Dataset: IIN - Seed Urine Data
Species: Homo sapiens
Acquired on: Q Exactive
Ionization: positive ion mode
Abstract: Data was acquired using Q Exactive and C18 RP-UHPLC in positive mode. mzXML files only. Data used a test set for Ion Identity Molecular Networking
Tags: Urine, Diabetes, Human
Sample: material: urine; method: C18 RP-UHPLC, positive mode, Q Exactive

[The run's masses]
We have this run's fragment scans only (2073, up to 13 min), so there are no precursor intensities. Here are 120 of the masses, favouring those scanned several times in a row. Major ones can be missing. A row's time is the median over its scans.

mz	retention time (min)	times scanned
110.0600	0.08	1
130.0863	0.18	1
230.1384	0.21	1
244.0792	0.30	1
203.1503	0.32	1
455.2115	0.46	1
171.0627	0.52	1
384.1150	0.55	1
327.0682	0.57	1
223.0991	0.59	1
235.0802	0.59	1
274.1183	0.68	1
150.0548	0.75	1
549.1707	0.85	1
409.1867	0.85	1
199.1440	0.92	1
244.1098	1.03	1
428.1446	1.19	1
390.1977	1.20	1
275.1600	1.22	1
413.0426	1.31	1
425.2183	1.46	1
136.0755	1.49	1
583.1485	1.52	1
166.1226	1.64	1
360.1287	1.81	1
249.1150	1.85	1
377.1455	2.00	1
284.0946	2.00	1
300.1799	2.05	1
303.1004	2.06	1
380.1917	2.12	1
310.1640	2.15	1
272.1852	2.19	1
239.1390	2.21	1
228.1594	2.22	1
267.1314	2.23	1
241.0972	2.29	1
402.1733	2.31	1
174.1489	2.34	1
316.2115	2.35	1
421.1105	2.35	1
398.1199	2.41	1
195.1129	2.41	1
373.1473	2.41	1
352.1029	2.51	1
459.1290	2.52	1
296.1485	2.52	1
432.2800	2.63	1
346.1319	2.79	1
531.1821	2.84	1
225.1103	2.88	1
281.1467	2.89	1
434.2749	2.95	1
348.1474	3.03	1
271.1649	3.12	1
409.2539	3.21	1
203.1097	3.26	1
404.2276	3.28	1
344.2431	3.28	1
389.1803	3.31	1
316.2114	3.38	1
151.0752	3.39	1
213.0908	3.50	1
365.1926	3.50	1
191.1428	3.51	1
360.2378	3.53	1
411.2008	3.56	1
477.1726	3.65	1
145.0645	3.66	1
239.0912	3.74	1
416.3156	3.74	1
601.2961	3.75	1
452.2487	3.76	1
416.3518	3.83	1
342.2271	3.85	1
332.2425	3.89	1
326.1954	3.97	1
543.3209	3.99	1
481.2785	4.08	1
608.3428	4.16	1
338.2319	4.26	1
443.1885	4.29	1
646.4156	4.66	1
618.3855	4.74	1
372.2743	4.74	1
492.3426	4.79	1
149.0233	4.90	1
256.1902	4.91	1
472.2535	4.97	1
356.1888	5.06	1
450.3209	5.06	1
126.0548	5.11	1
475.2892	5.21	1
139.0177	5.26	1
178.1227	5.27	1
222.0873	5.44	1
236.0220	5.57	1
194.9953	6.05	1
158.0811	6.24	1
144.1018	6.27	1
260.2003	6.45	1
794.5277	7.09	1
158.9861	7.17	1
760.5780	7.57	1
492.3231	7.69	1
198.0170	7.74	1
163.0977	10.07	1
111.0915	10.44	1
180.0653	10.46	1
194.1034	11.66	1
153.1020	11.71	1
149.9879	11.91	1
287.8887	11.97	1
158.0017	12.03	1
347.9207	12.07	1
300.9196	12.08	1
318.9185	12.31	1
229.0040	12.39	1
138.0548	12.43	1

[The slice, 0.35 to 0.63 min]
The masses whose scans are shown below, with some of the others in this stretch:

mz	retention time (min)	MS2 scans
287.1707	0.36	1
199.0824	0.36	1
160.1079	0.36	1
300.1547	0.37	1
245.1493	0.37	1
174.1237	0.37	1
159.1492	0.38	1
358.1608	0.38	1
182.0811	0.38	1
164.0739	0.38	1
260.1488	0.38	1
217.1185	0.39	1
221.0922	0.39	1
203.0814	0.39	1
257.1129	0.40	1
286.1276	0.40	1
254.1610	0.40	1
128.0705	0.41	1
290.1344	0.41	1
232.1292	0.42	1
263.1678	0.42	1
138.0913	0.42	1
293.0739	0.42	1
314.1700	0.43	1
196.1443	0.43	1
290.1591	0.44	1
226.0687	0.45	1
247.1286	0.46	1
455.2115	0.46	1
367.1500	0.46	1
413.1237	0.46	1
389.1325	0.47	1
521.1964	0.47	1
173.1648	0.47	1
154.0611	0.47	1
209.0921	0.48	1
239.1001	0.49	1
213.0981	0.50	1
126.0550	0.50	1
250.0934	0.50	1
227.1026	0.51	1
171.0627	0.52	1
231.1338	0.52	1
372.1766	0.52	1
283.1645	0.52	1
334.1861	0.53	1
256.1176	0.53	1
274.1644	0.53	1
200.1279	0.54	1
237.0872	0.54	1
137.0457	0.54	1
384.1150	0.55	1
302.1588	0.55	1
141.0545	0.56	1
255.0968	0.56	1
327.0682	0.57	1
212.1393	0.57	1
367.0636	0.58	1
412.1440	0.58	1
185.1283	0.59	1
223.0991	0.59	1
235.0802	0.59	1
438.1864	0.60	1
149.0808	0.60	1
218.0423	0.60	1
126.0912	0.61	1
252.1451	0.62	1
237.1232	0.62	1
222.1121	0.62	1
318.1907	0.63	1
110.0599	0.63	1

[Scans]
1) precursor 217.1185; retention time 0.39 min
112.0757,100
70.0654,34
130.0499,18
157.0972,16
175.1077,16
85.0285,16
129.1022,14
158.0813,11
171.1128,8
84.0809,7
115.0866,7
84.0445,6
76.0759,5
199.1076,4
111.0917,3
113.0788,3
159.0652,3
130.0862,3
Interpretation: 2,5-Bis(acetylamino)pentanoic acid, C9H16N2O4, [M+H]+, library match (level 2). SMILES CC(=O)NCCCC(NC(C)=O)C(=O)O.
Peaks:
199.1076: C9H15N2O3+ (loss of H2O)
175.1077: C7H15N2O3+ (loss of C2H2O)
171.1128: C8H15N2O2+ (loss of CH2O2)
159.0652: C7H11O4+ (loss of C2H6N2)
158.0813: C7H12NO3+ (loss of C2H5NO)
157.0972: C7H13N2O2+ (loss of C2H4O2)
130.0862: C6H12NO2+ (loss of C3H5NO2)
129.1022: C6H13N2O+ (loss of C3H4O3)
115.0866: C5H11N2O+
112.0757: C6H10NO+
85.0285: C4H5O2+
84.0809: C5H10N+
70.0654: C4H8N+

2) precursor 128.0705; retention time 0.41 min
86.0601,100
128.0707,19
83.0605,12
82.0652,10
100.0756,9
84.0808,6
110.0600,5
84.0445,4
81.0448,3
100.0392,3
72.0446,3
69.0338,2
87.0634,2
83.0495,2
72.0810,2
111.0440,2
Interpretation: Level 3: related to the [M+H-H2O]+ ion of 5-aminolevulinic acid, NCC(=O)CCC(=O)O, with +CH2 (+14.0157 Da). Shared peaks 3, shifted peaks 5. Ion formula C6H10NO2+. The scaffold is a hypothesis.
Peaks:
128.0707: precursor
111.0440: C6H7O2+ (loss of NH3)
110.0600: C6H8NO+ (loss of H2O)
100.0756: C5H10NO+ (loss of CO)
86.0601: C4H8NO+ (loss of C2H2O)
84.0445: C4H6NO+ (loss of C2H4O)
83.0495: C5H7O+ (loss of CH3NO)
82.0652: C5H8N+ (loss of CH2O2)
72.0810: C4H10N+ (loss of C2O2)
72.0446: C3H6NO+ (loss of C3H4O)
69.0338: C4H5O+ (loss of C2H5NO)

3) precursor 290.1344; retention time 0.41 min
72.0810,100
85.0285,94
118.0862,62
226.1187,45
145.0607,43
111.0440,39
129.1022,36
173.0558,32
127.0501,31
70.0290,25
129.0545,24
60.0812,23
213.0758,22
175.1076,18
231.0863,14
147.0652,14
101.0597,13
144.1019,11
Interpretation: Ion C11H20N3O6+, likely [M+H]+ of C11H19N3O6; structure open. Confidence 1.00.
Ranked candidates for C11H19N3O6 [M+H]+:
Asp-Gly-Val, CC(C)C(NC(=O)CNC(=O)C(N)CC(=O)O)C(=O)O, p=0.08
CC(C)C(NC(=O)CNC(=O)CC(N)C(=O)O)C(=O)O (in silico), p=0.03
none of these, p=0.89
Peaks:
231.0863: C10H15O6+ (loss of CH5N3)
226.1187: C10H16N3O3+ (loss of CH2O2 + H2O)
213.0758: C10H13O5+ (loss of CH7N3O)
175.1076: C7H15N2O3+
173.0558: C6H9N2O4+
145.0607: C5H9N2O3+
144.1019: C7H14NO2+
129.1022: C6H13N2O+
129.0545: C6H9O3+
127.0501: C5H7N2O2+
118.0862: C5H12NO2+
111.0440: C6H7O2+
101.0597: C5H9O2+
85.0285: C4H5O2+
72.0810: C4H10N+
70.0290: C3H4NO+
60.0812: C3H10N+

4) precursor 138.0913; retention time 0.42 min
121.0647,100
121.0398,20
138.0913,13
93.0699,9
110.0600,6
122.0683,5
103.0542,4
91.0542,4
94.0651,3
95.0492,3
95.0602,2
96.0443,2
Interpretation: The ion is C8H12NO+. Confidence 1.00. Likely class: Benzene and substituted derivatives.
Peaks:
138.0913: precursor
121.0647: C8H9O+ (loss of NH3)
110.0600: C6H8NO+ (loss of C2H4)
93.0699: C7H9+ (loss of CH3NO)

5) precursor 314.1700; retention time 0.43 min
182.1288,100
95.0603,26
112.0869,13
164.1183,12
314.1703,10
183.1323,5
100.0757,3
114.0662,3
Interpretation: Ion C14H24N3O5+, likely [M+H]+ of C14H23N3O5; structure open. Confidence 0.97.
Peaks:
314.1703: precursor
182.1288: C9H16N3O+
164.1183: C9H14N3+
112.0869: C5H10N3+
95.0603: C5H7N2+

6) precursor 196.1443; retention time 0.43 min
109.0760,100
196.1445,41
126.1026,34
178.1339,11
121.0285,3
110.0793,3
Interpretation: Ion C10H18N3O+, likely [M+H]+ of C10H17N3O; structure open. Confidence 0.97.
Ranked candidates for C10H17N3O [M+H]+:
N-[2-(2-methyl-1H-imidazol-5-yl)ethyl]butanamide, CCCC(=O)NCCc1cnc(C)[nH]1, p=0.43
none of these, p=0.57
Peaks:
196.1445: precursor
178.1339: C10H16N3+ (loss of H2O)
126.1026: C6H12N3+ (loss of C4H6O)
109.0760: C6H9N2+ (loss of C4H9NO)

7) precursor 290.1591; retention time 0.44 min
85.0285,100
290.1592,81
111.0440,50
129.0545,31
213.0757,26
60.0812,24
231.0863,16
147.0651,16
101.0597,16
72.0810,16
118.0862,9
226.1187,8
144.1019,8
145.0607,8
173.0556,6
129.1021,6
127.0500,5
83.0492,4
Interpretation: Fragments are those of a acylcarnitine. Mass fits CAR 6:1;O2, C13H23NO6, as [M+H]+.
Peaks:
290.1592: precursor
231.0863: C10H15O6+ (loss of C3H9N)
213.0757: C10H13O5+
147.0651: C6H11O4+
144.1019: C7H14NO2+
129.0545: C6H9O3+
118.0862: C5H12NO2+
111.0440: C6H7O2+
101.0597: C5H9O2+
85.0285: C4H5O2+
83.0492: C5H7O+
72.0810: C4H10N+
60.0812: C3H10N+

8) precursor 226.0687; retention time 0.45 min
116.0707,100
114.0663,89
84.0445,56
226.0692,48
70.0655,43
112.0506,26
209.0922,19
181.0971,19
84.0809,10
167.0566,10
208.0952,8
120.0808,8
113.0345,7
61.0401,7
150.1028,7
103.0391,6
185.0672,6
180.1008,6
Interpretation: The ion is C8H13NNaO5+. Another ion of the same compound would help confirm this. Confidence 0.92.
Peaks:
226.0692: precursor
116.0707: C5H10NO2+
103.0391: C4H7O3+
84.0809: C5H10N+
84.0445: C4H6NO+
70.0655: C4H8N+

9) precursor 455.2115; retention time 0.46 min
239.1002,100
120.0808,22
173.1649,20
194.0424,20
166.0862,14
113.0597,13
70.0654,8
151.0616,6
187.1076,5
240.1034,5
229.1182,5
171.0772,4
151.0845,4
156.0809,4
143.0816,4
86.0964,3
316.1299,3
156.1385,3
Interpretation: Appears at about the same time as scan 1, and together they fit one molecule, C9H16N2O4, as [M+H]+ there and [2M+Na]+ here. Likely 2,5-Bis(acetylamino)pentanoic acid, CC(=O)NCCCC(NC(C)=O)C(=O)O (C9H16N2O4, [2M+Na]+). Another ion of the same compound would help confirm this. Confidence 0.82.
Peaks:
239.1002: C9H16N2NaO4+
229.1182: C10H17N2O4+
194.0424: C7H9NNaO4+
187.1076: C8H15N2O3+
173.1649: C9H21N2O+
166.0862: C9H12NO2+
151.0616: C6H7N4O+
120.0808: C8H10N+
113.0597: C6H9O2+
70.0654: C4H8N+

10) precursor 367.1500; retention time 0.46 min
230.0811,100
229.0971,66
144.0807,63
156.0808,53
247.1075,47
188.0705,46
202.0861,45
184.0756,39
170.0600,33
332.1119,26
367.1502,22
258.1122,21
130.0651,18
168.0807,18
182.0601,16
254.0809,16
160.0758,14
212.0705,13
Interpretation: Formula C17H22N2O7 ([M+H]+), rings plus double bonds: 8. No structure assigned.
Peaks:
367.1502: precursor
332.1119: C17H18NO6+ (loss of H2O + NH3)
258.1122: C15H16NO3+
254.0809: C15H12NO3+
247.1075: C13H15N2O3+
230.0811: C13H12NO3+
229.0971: C13H13N2O2+
202.0861: C12H12NO2+
188.0705: C11H10NO2+
184.0756: C12H10NO+
182.0601: C12H8NO+
170.0600: C11H8NO+
168.0807: C12H10N+
160.0758: C10H10NO+
156.0808: C11H10N+
144.0807: C10H10N+
130.0651: C9H8N+

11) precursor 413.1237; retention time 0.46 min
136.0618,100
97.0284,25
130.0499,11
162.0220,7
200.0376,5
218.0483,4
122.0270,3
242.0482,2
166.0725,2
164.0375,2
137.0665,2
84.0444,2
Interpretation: Ion C15H21N6O6S+, likely [M+H]+ of C15H20N6O6S; structure open. Confidence 0.99.
Ranked candidates for C15H20N6O6S [M+H]+:
CC(=O)NC(CSCC1OC(n2cnc3c(N)ncnc32)C(O)C1O)C(=O)O (in silico), p=0.22
none of these, p=0.78
Peaks:
200.0376: C8H10NO3S+
162.0220: C5H8NO3S+
136.0618: C5H6N5+
130.0499: C5H8NO3+
97.0284: C5H5O2+

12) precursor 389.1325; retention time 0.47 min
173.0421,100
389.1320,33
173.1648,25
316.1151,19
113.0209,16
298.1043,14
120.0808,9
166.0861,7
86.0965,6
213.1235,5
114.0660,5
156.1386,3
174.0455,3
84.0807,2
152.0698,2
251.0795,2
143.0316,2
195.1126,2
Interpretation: Comes out with scan 10, and together they fit one molecule, C17H22N2O7, as [M+H]+ there and [M+Na]+ here. The ion is then C17H22N2NaO7+.
Ranked candidates for C17H22N2O7 [M+Na]+:
O=C(O)C1Cc2c([nH]c3ccccc23)C(C(O)C(O)C(O)C(O)CO)N1, p=0.49
Tryptophan 2-C-mannoside, NC(Cc1c(C2OC(CO)C(O)C(O)C2O)[nH]c2ccccc12)C(=O)O, p=0.15
CCC(O)C(O)(O)C(O)(O)C1NC(C(=O)O)Cc2c1[nH]c1ccccc21, p=0.04
none of these, p=0.32
Peaks:
389.1320: precursor
316.1151: C15H19NNaO5+ (loss of C2H3NO2)
298.1043: C15H17NNaO4+ (loss of C2H5NO3)
213.1235: C10H17N2O3+
173.0421: C5H10NaO5+
166.0861: C9H12NO2+
120.0808: C8H10N+
113.0209: C3H6NaO3+
86.0965: C5H12N+

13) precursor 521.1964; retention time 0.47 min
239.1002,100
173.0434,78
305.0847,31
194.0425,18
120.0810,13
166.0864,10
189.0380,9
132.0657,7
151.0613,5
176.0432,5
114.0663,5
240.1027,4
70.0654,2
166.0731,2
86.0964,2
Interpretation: Fragments with one fitting formula: 151.0613 C6H7N4O+, 132.0657 C5H10NO3+, 120.0810 C8H10N+.

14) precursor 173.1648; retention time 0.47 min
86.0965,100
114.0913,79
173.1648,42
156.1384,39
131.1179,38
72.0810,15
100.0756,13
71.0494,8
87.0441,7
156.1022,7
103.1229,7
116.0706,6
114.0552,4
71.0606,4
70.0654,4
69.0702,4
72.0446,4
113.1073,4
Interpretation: The ion is C9H21N2O+. Confidence 1.00. Likely class: Carboximidic acids and derivatives.
Peaks:
173.1648: precursor
156.1384: C9H18NO+ (loss of NH3)
131.1179: C6H15N2O+ (loss of C3H6)
114.0913: C6H12NO+ (loss of C3H9N)
103.1229: C5H15N2+ (loss of C4H6O)
100.0756: C5H10NO+ (loss of C4H11N)
86.0965: C5H12N+ (loss of C4H9NO)
72.0810: C4H10N+
71.0606: C3H7N2+
71.0494: C4H7O+
70.0654: C4H8N+
69.0702: C5H9+

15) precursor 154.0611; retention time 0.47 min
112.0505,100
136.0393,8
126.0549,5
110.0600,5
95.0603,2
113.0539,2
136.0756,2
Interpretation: Ion C6H8N3O2+, likely [M+H]+ of C6H7N3O2; structure open. Confidence 0.96.
Ranked candidates for C6H7N3O2 [M+H]+:
N-(2-oxo-1H-pyrimidin-6-yl)acetamide, CC(=O)Nc1ccnc(=O)[nH]1, p=0.48
none of these, p=0.52
Peaks:
112.0505: C4H6N3O+ (loss of C2H2O)

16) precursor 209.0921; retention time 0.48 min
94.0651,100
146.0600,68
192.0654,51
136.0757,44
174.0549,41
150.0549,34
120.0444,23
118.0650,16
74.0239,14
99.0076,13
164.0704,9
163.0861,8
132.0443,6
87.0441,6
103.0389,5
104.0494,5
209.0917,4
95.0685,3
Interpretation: Putatively Kynurenine (C10H12N2O3, [M+H]+): Nc1ccccc1C(=O)CC(N)C(=O)O.
Peaks:
209.0917: precursor
192.0654: C10H10NO3+ (loss of NH3)
174.0549: C10H8NO2+ (loss of H2O + NH3)
164.0704: C9H10NO2+ (loss of CH3NO)
163.0861: C9H11N2O+ (loss of CH2O2)
150.0549: C8H8NO2+ (loss of C2H5NO)
146.0600: C9H8NO+ (loss of CH5NO2)
136.0757: C8H10NO+ (*CC(=O)c1ccccc1N)
132.0443: C8H6NO+ (loss of C2H7NO2)
120.0444: C7H6NO+ (*C(=O)c1ccccc1N)
118.0650: C8H8N+ (loss of C2H5NO3)
104.0494: C7H6N+
99.0076: C4H3O3+
94.0651: C6H8N+ (*c1ccccc1N)
74.0239: C2H4NO2+

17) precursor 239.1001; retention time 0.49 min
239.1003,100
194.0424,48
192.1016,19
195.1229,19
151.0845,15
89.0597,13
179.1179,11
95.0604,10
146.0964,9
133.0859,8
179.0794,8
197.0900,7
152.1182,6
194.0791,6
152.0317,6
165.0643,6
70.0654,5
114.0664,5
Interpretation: Ion formula probably C9H16N2NaO4+. Confidence 0.68.
Ranked candidates for C9H16N2O4 [M+Na]+:
2,5-Bis(acetylamino)pentanoic acid, CC(=O)NCCCC(NC(C)=O)C(=O)O, p=0.35
none of these, p=0.65
Peaks:
239.1003: precursor
197.0900: C7H14N2NaO3+ (loss of C2H2O)
194.0791: C8H13NNaO3+ (loss of CH3NO)
194.0424: C7H9NNaO4+ (loss of C2H7N)
179.0794: C7H12N2NaO2+ (loss of C2H4O2)
165.0643: C6H10N2NaO2+ (loss of C3H6O2)
152.0317: C5H7NNaO3+ (loss of C4H9NO)
151.0845: C6H12N2NaO+ (loss of C3H4O3)
133.0859: C6H13O3+
95.0604: C5H7N2+
89.0597: C4H9O2+
70.0654: C4H8N+

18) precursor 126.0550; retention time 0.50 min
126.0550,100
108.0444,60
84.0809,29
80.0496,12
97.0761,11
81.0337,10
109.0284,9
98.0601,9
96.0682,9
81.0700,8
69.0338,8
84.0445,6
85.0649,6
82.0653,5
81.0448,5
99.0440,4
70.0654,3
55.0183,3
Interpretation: The ion is C6H8NO2+. Confidence 1.00.
Peaks:
126.0550: precursor
109.0284: C6H5O2+ (loss of NH3)
108.0444: C6H6NO+ (loss of H2O)
99.0440: C5H7O2+ (loss of HCN)
98.0601: C5H8NO+ (loss of CO)
84.0445: C4H6NO+ (loss of C2H2O)
82.0653: C5H8N+ (loss of CO2)
81.0337: C5H5O+ (loss of CH3NO)
80.0496: C5H6N+ (loss of CH2O2)
70.0654: C4H8N+ (loss of C2O2)
69.0338: C4H5O+ (loss of C2H3NO)
55.0183: C3H3O+ (loss of C3H5NO)

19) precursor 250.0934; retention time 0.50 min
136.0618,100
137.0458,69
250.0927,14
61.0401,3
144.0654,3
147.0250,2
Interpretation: Ion C10H12N5O3+, likely [M+H]+ of C10H11N5O3; structure open. Confidence 0.87.
Ranked candidates for C10H11N5O3 [M+H]+:
Nc1ncnc2c1ncn2C1OC(CO)C2OC21, p=0.11
Nc1ncnc2c1ncn2C1C=C(O)C(CO)O1 (in silico), p=0.07
Nc1ncnc2c1ncn2C1OC(CO)=CC1O, p=0.06
2-(6-aminopurin-9-yl)-5-methylideneoxolane-3,4-diol, C=C1OC(n2cnc3c(N)ncnc32)C(O)C1O, p=0.03
none of these, p=0.73
Peaks:
250.0927: precursor
137.0458: C5H5N4O+
136.0618: C5H6N5+

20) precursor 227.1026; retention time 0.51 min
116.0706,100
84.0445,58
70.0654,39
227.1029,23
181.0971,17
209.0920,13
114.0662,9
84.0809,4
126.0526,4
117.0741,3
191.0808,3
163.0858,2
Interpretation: Putatively PyroGlu-Pro (C10H14N2O4, [M+H]+): O=C1CCC(C(=O)N2CCCC2C(=O)O)N1.
Peaks:
227.1029: precursor
209.0920: C10H13N2O3+ (loss of H2O)
181.0971: C9H13N2O2+ (loss of CH2O2)
116.0706: C5H10NO2+
84.0809: C5H10N+
84.0445: C4H6NO+ (*C1CCC(=O)N1)
70.0654: C4H8N+ pyrrolinium (proline/pyrrolidine immonium)

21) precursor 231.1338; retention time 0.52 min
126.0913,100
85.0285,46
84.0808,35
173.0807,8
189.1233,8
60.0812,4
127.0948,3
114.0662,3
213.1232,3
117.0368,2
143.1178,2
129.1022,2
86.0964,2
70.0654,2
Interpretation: Likely N,N'-Diacetyl-lysine, CC(=O)NCCCCC(NC(C)=O)C(=O)O (C10H18N2O4, [M+H]+). Confidence 0.74.
Ranked candidates for C10H18N2O4 [M+H]+:
N,N'-Diacetyl-lysine, CC(=O)NCCCCC(NC(C)=O)C(=O)O, p=0.74
none of these, p=0.26
Peaks:
189.1233: C8H17N2O3+ (loss of C2H2O)
173.0807: C8H13O4+ (loss of C2H6N2)
126.0913: C7H12NO+
85.0285: C4H5O2+
84.0808: C5H10N+

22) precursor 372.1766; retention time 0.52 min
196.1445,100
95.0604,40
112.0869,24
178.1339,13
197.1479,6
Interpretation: Formula candidates: C16H26N3O7+ 0.67; C17H30N3O2S2+ 0.22. If right, neutral C16H25N3O7, [M+H]+. If C16H26N3O7+: fragments: 196.1445 C10H18N3O+, 178.1339 C10H16N3+, 112.0869 C5H10N3+, 95.0604 C5H7N2+. Losses from the precursor: C6H8O6 to 196.1445.

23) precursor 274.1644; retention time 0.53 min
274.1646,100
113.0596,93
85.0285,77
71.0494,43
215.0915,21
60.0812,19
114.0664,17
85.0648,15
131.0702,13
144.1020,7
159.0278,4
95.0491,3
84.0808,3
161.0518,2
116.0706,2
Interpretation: Lipid: CAR 6:1;O (C13H23NO5, [M+H]+).
Peaks:
274.1646: precursor
215.0915: C10H15O5+ (loss of C3H9N)
144.1020: C7H14NO2+
131.0702: C6H11O3+
113.0596: C6H9O2+
85.0648: C5H9O+
85.0285: C4H5O2+
71.0494: C4H7O+
60.0812: C3H10N+

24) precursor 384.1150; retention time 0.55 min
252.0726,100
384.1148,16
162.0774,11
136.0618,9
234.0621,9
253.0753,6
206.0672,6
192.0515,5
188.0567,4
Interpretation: Level 2: S-N6-succinyladenosine | C14H17N5O8 | [M+H]+ | O=C(O)CC(Nc1ncnc2c1ncn2C1OC(CO)C(O)C1O)C(=O)O.
Peaks:
384.1148: precursor
252.0726: C9H10N5O4+ (*n1cnc2c(NC(CC(=O)O)C(=O)O)ncnc21)
234.0621: C9H8N5O3+
206.0672: C8H8N5O2+
192.0515: C7H6N5O2+
188.0567: C8H6N5O+
162.0774: C7H8N5+
136.0618: C5H6N5+ protonated adenine

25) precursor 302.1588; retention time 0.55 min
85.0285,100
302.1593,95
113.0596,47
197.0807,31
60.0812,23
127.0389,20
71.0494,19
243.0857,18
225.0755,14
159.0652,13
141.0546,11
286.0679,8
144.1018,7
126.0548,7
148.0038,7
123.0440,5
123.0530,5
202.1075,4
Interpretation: Lipid: CAR 7:2;O2 (C14H23NO6, [M+H]+).
Peaks:
302.1593: precursor
243.0857: C11H15O6+ (loss of C3H9N)
225.0755: C11H13O5+
202.1075: C9H16NO4+
197.0807: C10H13O4+
159.0652: C7H11O4+
144.1018: C7H14NO2+
141.0546: C7H9O3+
127.0389: C6H7O3+
126.0548: C6H8NO2+
123.0440: C7H7O2+
113.0596: C6H9O2+
85.0285: C4H5O2+
71.0494: C4H7O+
60.0812: C3H10N+

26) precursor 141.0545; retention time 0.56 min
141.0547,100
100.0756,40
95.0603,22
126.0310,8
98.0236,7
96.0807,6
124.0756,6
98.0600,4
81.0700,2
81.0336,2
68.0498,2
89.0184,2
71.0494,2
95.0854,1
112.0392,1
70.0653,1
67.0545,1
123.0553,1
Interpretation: Ion C7H9O3+, likely [M+H]+ of C7H8O3; structure open.

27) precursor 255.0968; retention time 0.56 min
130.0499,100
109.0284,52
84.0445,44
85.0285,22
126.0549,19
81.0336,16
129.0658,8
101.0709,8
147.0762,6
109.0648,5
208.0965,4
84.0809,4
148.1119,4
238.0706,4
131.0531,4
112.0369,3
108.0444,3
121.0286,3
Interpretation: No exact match. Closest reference: a known compound, CC=CC=CC(=O)NC(CCC(N)=O)C(=O)O ([M+H]+ 241.1183), shifted by +13.9793 (+O -H2). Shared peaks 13, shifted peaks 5. So [M+H]+ of C11H14N2O5. The formula is firmer than the structure.
Peaks:
238.0706: C11H12NO5+ (loss of NH3)
147.0762: C5H11N2O3+
130.0499: C5H8NO3+
129.0658: C5H9N2O2+
126.0549: C6H8NO2+
109.0648: C7H9O+
109.0284: C6H5O2+
101.0709: C4H9N2O+
85.0285: C4H5O2+
84.0445: C4H6NO+
81.0336: C5H5O+

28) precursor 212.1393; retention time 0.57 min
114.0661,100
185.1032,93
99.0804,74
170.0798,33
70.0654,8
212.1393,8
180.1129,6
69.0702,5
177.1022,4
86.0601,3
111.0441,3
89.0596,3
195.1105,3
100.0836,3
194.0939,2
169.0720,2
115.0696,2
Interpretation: The ion is C10H18N3O2+. Confidence 0.99.
Peaks:
212.1393: precursor
180.1129: C9H14N3O+ (loss of CH4O)
177.1022: C10H13N2O+ (loss of H2O + NH3)
114.0661: C4H8N3O+ (loss of C6H10O)
99.0804: C6H11O+
70.0654: C4H8N+
69.0702: C5H9+

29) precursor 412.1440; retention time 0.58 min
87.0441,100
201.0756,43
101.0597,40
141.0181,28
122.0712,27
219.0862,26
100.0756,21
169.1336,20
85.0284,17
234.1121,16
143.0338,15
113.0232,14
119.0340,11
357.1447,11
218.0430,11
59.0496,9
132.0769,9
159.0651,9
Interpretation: Fragments with one fitting formula: 169.1336 C9H17N2O+, 122.0712 C6H8N3+, 119.0340 C4H7O4+, 113.0232 C5H5O3+, 101.0597 C5H9O2+, 100.0756 C5H10NO+, 87.0441 C4H7O2+, 85.0284 C4H5O2+, 59.0496 C3H7O+.

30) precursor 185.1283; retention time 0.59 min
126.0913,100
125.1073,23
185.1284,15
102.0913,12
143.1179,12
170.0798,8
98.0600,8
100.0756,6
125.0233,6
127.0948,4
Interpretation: The ion is C9H17N2O2+. Confidence 0.99.
Peaks:
185.1284: precursor
143.1179: C7H15N2O+ (loss of C2H2O)
126.0913: C7H12NO+ (loss of C2H5NO)
125.1073: C7H13N2+ (loss of C2H4O2)
102.0913: C5H12NO+ (loss of C4H5NO)
100.0756: C5H10NO+ (loss of C4H7NO)
98.0600: C5H8NO+ (loss of C4H9NO)

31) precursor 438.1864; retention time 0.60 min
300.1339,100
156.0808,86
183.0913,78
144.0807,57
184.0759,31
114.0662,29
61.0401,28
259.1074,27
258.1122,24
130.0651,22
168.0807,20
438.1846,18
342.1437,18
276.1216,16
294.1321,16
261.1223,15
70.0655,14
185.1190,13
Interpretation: Formula candidates: C20H28N3O8+ 0.62. If right, neutral C20H27N3O8, [M+H]+. If C20H28N3O8+: fragments: 342.1437 C18H20N3O4+, 300.1339 C16H18N3O3+, 294.1321 C15H20NO5+, 261.1223 C14H17N2O3+, 259.1074 C14H15N2O3+, 258.1122 C15H16NO3+, 184.0759 C12H10NO+, 183.0913 C12H11N2+, 168.0807 C12H10N+, 156.0808 C11H10N+, 144.0807 C10H10N+, 130.0651 C9H8N+, 114.0662 C4H8N3O+, 70.0655 C4H8N+.

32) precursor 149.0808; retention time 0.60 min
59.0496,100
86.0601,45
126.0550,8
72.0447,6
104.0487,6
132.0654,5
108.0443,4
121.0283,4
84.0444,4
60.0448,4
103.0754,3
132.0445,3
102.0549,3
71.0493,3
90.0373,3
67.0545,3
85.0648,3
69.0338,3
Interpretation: Ion C6H13O4+, likely [M+H]+ of C6H12O4; structure open. Confidence 0.96.
Peaks:
59.0496: C3H7O+ (loss of C3H6O3)

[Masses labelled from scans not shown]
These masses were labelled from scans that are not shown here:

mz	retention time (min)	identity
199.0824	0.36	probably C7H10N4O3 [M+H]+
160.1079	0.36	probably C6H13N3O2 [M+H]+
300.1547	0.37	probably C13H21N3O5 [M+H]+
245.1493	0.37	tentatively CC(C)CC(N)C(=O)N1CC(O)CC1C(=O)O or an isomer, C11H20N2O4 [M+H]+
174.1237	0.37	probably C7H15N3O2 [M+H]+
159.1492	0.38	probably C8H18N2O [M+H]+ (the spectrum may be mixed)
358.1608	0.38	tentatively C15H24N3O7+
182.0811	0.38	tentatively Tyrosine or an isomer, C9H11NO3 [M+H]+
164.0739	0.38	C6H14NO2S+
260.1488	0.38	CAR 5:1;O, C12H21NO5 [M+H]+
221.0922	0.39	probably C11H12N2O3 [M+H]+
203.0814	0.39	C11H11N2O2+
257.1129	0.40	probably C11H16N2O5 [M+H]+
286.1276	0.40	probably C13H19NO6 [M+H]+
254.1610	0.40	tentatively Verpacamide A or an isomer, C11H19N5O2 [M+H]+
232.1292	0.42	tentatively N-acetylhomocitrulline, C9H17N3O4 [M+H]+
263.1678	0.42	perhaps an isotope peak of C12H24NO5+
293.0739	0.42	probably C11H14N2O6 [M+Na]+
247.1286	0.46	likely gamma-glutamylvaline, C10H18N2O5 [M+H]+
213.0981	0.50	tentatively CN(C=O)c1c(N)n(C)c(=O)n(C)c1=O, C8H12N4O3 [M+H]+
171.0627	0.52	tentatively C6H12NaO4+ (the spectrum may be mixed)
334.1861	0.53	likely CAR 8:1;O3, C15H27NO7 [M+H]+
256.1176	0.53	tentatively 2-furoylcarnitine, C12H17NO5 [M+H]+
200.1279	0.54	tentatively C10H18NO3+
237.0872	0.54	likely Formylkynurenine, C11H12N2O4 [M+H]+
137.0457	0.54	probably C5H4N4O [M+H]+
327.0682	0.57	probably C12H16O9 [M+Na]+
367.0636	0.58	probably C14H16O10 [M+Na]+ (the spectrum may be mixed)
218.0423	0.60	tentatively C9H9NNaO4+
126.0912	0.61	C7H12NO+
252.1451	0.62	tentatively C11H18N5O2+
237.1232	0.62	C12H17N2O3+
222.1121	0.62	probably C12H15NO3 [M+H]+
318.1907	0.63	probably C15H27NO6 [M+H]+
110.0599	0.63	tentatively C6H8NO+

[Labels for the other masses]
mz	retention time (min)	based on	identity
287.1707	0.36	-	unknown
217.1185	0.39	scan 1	putatively 2,5-Bis(acetylamino)pentanoic acid, C9H16N2O4 [M+H]+
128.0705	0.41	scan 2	C6H10NO2+
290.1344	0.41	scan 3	probably C11H19N3O6 [M+H]+
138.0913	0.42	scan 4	C8H12NO+
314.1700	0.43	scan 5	probably C14H23N3O5 [M+H]+
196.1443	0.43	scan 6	probably C10H17N3O [M+H]+
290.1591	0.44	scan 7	CAR 6:1;O2, C13H23NO6 [M+H]+
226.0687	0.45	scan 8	probably C8H13NNaO5+
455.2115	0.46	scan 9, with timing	probably [2M+Na]+ of the molecule that gives 217.1185 (putatively 2,5-Bis(acetylamino)pentanoic acid)
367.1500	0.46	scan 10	probably C17H22N2O7 [M+H]+
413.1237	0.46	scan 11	probably C15H20N6O6S [M+H]+
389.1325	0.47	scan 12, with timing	probably [M+Na]+ of the molecule that gives 367.1500 (C17H22N2O7)
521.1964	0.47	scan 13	unknown
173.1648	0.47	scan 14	C9H21N2O+
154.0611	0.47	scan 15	probably C6H7N3O2 [M+H]+
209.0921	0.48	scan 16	putatively Kynurenine, C10H12N2O3 [M+H]+
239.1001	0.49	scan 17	tentatively C9H16N2NaO4+
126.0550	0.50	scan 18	C6H8NO2+
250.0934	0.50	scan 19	probably C10H11N5O3 [M+H]+
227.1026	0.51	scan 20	putatively PyroGlu-Pro, C10H14N2O4 [M+H]+
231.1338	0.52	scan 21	likely N,N'-Diacetyl-lysine, C10H18N2O4 [M+H]+
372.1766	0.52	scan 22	unknown
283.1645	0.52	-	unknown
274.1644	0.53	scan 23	CAR 6:1;O, C13H23NO5 [M+H]+
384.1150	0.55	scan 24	putatively S-N6-succinyladenosine, C14H17N5O8 [M+H]+
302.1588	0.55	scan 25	CAR 7:2;O2, C14H23NO6 [M+H]+
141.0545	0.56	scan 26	probably C7H8O3 [M+H]+
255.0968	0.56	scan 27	probably C11H14N2O5 [M+H]+
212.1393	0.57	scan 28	C10H18N3O2+
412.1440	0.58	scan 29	unknown
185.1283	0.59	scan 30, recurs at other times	C9H17N2O2+ (perhaps background, or a peak's tail)
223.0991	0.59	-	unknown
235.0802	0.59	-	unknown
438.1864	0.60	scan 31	unknown
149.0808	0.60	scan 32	probably C6H12O4 [M+H]+

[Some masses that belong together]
- At 0.39 min, 2 masses probably come from one molecule, putatively 2,5-Bis(acetylamino)pentanoic acid (C9H16N2O4): 217.1185 [M+H]+ and 455.2115 [2M+Na]+.
- At 0.46 min, 2 masses probably come from one molecule, C17H22N2O7: 367.1500 [M+H]+ and 389.1325 [M+Na]+.